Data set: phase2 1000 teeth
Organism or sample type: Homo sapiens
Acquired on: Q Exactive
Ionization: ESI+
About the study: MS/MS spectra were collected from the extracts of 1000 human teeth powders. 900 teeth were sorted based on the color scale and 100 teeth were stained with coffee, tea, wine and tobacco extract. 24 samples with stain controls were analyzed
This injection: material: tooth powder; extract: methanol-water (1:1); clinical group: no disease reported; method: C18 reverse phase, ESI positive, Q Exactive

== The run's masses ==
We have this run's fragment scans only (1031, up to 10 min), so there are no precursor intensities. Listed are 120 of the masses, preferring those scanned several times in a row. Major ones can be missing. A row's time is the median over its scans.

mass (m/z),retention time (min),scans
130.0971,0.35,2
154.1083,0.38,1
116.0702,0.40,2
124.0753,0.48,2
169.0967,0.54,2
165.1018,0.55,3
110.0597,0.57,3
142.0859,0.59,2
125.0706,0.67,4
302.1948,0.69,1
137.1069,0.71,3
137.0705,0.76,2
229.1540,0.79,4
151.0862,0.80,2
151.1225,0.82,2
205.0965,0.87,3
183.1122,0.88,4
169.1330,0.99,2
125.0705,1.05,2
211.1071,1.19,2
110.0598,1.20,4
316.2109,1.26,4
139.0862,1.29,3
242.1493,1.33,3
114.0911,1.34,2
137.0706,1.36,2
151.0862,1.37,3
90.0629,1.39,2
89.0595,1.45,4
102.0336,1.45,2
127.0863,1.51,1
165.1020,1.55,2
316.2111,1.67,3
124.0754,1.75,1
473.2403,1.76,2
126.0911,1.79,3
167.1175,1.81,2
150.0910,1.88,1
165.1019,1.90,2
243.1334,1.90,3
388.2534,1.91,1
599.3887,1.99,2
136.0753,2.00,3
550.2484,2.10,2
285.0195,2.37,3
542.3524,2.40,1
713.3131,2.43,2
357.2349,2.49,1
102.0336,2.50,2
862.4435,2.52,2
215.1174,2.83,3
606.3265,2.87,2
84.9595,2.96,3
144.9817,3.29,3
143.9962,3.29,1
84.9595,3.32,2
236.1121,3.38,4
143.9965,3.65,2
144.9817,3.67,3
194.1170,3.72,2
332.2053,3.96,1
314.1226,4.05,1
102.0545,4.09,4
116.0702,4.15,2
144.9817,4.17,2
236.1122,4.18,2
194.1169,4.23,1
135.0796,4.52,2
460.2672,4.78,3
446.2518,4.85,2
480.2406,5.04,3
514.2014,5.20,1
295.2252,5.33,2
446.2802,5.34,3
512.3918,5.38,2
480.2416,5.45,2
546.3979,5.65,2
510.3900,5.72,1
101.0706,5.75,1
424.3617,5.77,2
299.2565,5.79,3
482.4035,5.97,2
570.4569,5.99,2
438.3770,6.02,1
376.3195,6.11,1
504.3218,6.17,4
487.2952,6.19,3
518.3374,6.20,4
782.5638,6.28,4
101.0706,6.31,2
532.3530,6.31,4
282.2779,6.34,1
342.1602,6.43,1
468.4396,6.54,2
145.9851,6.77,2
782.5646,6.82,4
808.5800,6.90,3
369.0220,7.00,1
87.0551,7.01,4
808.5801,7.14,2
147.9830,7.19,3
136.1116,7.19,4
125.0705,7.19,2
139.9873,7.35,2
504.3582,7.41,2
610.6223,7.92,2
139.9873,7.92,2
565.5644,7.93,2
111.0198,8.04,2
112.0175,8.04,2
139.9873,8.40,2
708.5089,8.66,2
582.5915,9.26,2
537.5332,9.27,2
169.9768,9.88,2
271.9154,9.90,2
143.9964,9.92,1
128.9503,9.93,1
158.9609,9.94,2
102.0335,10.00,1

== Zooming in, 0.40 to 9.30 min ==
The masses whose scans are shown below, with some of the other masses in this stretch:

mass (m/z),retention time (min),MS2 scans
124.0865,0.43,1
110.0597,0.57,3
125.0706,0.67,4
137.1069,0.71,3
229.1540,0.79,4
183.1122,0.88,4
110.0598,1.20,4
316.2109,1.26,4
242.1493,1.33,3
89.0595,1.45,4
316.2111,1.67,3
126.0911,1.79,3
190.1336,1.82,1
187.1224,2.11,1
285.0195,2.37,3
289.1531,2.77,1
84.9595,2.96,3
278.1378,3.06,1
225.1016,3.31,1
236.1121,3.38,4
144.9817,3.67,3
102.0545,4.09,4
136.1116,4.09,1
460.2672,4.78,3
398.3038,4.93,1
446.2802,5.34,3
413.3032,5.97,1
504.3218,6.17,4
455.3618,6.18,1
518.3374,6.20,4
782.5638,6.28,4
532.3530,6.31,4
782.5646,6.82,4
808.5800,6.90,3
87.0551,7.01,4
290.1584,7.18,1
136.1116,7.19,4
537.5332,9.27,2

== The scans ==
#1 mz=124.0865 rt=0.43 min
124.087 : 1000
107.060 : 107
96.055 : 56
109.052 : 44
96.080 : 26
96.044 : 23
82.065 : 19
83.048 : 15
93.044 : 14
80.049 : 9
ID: Ion C6H10N3+, likely [M+H]+ of C6H9N3; structure open.
Peak assignments:
  80.049 = C5H6N+ (CH4N2 lost)
  82.065 = C5H8N+ (CH2N2 lost)
  93.044 = C5H5N2+ (CH5N lost)
  96.055 = C4H6N3+ (C2H4 lost)
  107.060 = C6H7N2+ (NH3 lost)
  124.087 = C6H10N3+ (precursor)

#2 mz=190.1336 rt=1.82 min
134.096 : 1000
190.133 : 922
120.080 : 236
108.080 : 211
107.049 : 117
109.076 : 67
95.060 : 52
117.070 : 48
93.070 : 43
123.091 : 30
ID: The ion is C11H16N3+.
Peak assignments:
  93.070 = C7H9+ (C4H7N3 lost)
  95.060 = C5H7N2+ (C6H9N lost)
  108.080 = C7H10N+ (C4H6N2 lost)
  109.076 = C6H9N2+ (C5H7N lost)
  117.070 = C9H9+ (C2H7N3 lost)
  120.080 = C8H10N+ (C3H6N2 lost)
  134.096 = C9H12N+ (C2H4N2 lost)
  190.133 = C11H16N3+ (precursor)

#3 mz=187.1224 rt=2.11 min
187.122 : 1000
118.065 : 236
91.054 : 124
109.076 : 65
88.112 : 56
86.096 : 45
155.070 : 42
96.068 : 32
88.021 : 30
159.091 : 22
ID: The ion is C12H15N2+.
Peak assignments:
  91.054 = C7H7+ (C5H8N2 lost)
  109.076 = C6H9N2+ (C6H6 lost)
  118.065 = C8H8N+ (C4H7N lost)
  159.091 = C10H11N2+ (C2H4 lost)
  187.122 = C12H15N2+ (precursor)

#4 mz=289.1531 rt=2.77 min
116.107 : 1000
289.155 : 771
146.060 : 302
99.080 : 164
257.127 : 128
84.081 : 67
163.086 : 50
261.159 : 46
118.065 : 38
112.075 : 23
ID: The ion is C16H21N2O3+.
Peak assignments:
  84.081 = C5H10N+
  99.080 = C6H11O+ (C10H10N2O2 lost)
  116.107 = C6H14NO+ (C10H7NO2 lost)
  146.060 = C9H8NO+ (C7H13NO2 lost)
  163.086 = C9H11N2O+ (C7H10O2 lost)
  257.127 = C15H17N2O2+ (CH4O lost)
  261.159 = C15H21N2O2+ (CO lost)
  289.155 = C16H21N2O3+ (precursor)

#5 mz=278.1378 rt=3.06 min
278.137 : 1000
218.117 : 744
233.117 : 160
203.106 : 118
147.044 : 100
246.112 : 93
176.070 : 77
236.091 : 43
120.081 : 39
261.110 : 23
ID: The ion is C15H20NO4+.
Peak assignments:
  120.081 = C8H10N+ (C7H10O4 lost)
  147.044 = C9H7O2+ (C6H13NO2 lost)
  176.070 = C10H10NO2+ (C5H10O2 lost)
  203.106 = C13H15O2+ (C2H5NO2 lost)
  218.117 = C13H16NO2+ (C2H4O2 lost)
  233.117 = C14H17O3+ (CH3NO lost)
  236.091 = C12H14NO4+ (C3H6 lost)
  246.112 = C14H16NO3+ (CH4O lost)
  278.137 = C15H20NO4+ (precursor)

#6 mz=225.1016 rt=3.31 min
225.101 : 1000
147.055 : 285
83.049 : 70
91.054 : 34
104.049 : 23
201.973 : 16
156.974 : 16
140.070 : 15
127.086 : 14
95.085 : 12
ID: Tentative composition C14H13N2O+.
Peak assignments:
  83.049 = C5H7O+ (C9H6N2 lost)
  91.054 = C7H7+ (C7H6N2O lost)
  104.049 = C7H6N+ (C7H7NO lost)
  147.055 = C8H7N2O+ (C6H6 lost)
  225.101 = C14H13N2O+ (precursor)

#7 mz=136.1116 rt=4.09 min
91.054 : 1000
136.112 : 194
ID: The ion is C9H14N+. Class: Benzene and substituted derivatives.
Peak assignments:
  91.054 = C7H7+ (C2H7N lost)
  136.112 = C9H14N+ (precursor)

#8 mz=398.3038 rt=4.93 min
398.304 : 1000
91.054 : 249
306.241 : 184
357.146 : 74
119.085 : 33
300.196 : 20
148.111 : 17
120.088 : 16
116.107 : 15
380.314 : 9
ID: The ion is C26H40NO2+. Class: Benzene and substituted derivatives.
Peak assignments:
  91.054 = C7H7+
  116.107 = C6H14NO+
  119.085 = C9H11+
  148.111 = C10H14N+
  300.196 = C19H26NO2+ (C7H14 lost)
  306.241 = C19H32NO2+ (C7H8 lost)
  398.304 = C26H40NO2+ (precursor)

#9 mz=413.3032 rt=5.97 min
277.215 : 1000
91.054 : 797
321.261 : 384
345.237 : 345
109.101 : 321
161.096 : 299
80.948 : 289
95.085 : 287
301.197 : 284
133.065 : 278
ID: The ion is C27H41O3+.
Peak assignments:
  91.054 = C7H7+
  95.085 = C7H11+
  109.101 = C8H13+
  133.065 = C9H9O+
  161.096 = C11H13O+
  277.215 = C18H29O2+ (C9H12O lost)

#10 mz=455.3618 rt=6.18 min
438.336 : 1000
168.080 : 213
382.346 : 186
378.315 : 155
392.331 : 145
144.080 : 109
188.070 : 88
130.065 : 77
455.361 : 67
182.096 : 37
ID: Ion C29H47N2O2+, likely [M+H]+ of C29H46N2O2; structure open.
Peak assignments:
  130.065 = C9H8N+
  144.080 = C10H10N+
  168.080 = C12H10N+
  188.070 = C11H10NO2+
  378.315 = C27H40N+ (C2H7NO2 lost)
  382.346 = C27H44N+ (C2H3NO2 lost)
  392.331 = C28H42N+ (CH5NO2 lost)
  438.336 = C29H44NO2+ (NH3 lost)
  455.361 = C29H47N2O2+ (precursor)
Candidates for C29H46N2O2 [M+H]+, with the chance of each:
  CCCCCCCCCCCCCCCCCC1NC(C(=O)O)Cc2c1[nH]c1ccccc21 (in silico) (20%)
  other (80%)

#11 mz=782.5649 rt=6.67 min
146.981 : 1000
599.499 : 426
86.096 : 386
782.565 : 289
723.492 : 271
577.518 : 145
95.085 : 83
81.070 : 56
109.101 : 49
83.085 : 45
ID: [M+Na]+ of PC 34:1, C42H82NO8P.
Peak assignments:
  81.070 = C6H9+
  83.085 = C6H11+
  86.096 = C5H12N+
  95.085 = C7H11+
  109.101 = C8H13+
  146.981 = C2H5NaO4P+
  577.518 = C37H69O4+
  599.499 = C37H68NaO4+ (C5H14NO4P lost)
  723.492 = C39H73NaO8P+ (C3H9N lost)
  782.565 = C42H82NNaO8P+ (precursor)

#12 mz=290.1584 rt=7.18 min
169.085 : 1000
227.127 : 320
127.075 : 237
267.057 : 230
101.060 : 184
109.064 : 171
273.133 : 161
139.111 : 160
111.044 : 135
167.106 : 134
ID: The ion is C13H24NO6+.
Peak assignments:
  101.060 = C5H9O2+ (C8H15NO4 lost)
  109.064 = C7H9O+ (C6H15NO5 lost)
  111.044 = C6H7O2+ (C7H17NO4 lost)
  127.075 = C7H11O2+ (C6H13NO4 lost)
  139.111 = C9H15O+ (C4H9NO5 lost)
  167.106 = C10H15O2+ (C3H9NO4 lost)
  169.085 = C9H13O3+ (C4H11NO3 lost)
  227.127 = C12H19O4+ (CH5NO2 lost)
  273.133 = C13H21O6+ (NH3 lost)

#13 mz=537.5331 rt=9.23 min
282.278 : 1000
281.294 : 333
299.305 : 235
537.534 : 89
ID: The ion is C34H69N2O2+. Class: Fatty Acyls.
Peak assignments:
  281.294 = C18H37N2+
  282.278 = C18H36NO+
  299.305 = C18H39N2O+
  537.534 = C34H69N2O2+ (precursor)

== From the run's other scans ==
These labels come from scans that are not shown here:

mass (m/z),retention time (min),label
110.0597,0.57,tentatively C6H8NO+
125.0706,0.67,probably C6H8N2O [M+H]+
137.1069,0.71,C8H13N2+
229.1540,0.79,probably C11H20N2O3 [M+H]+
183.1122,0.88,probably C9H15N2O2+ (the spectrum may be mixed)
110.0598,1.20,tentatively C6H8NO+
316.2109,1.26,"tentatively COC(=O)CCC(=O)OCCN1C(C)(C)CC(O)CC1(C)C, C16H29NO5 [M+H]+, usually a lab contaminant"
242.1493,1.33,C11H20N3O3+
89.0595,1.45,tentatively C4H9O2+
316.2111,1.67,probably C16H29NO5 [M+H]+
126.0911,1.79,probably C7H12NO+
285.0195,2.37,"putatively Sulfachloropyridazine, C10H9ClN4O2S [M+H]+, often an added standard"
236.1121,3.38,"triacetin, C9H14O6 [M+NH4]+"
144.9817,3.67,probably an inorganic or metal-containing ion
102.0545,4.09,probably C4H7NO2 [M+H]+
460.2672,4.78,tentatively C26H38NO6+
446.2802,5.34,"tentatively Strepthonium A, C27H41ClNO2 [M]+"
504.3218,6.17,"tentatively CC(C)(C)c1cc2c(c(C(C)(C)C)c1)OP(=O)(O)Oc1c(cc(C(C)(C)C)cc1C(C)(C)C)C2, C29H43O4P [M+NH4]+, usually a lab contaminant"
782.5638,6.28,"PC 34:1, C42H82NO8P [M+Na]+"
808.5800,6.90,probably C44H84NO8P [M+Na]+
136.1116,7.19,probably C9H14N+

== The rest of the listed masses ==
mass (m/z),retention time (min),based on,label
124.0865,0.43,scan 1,probably C6H9N3 [M+H]+
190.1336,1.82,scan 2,C11H16N3+
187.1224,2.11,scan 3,C12H15N2+
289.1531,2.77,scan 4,C16H21N2O3+
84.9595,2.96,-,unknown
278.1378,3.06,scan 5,C15H20NO4+
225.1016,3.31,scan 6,tentatively C14H13N2O+
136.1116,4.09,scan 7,C9H14N+
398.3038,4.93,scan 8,C26H40NO2+
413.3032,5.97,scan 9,C27H41O3+
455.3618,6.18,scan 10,probably C29H46N2O2 [M+H]+
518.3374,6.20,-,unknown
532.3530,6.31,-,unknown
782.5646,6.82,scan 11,"PC 34:1, C42H82NO8P [M+Na]+"
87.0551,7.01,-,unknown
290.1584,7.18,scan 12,C13H24NO6+
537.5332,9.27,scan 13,C34H69N2O2+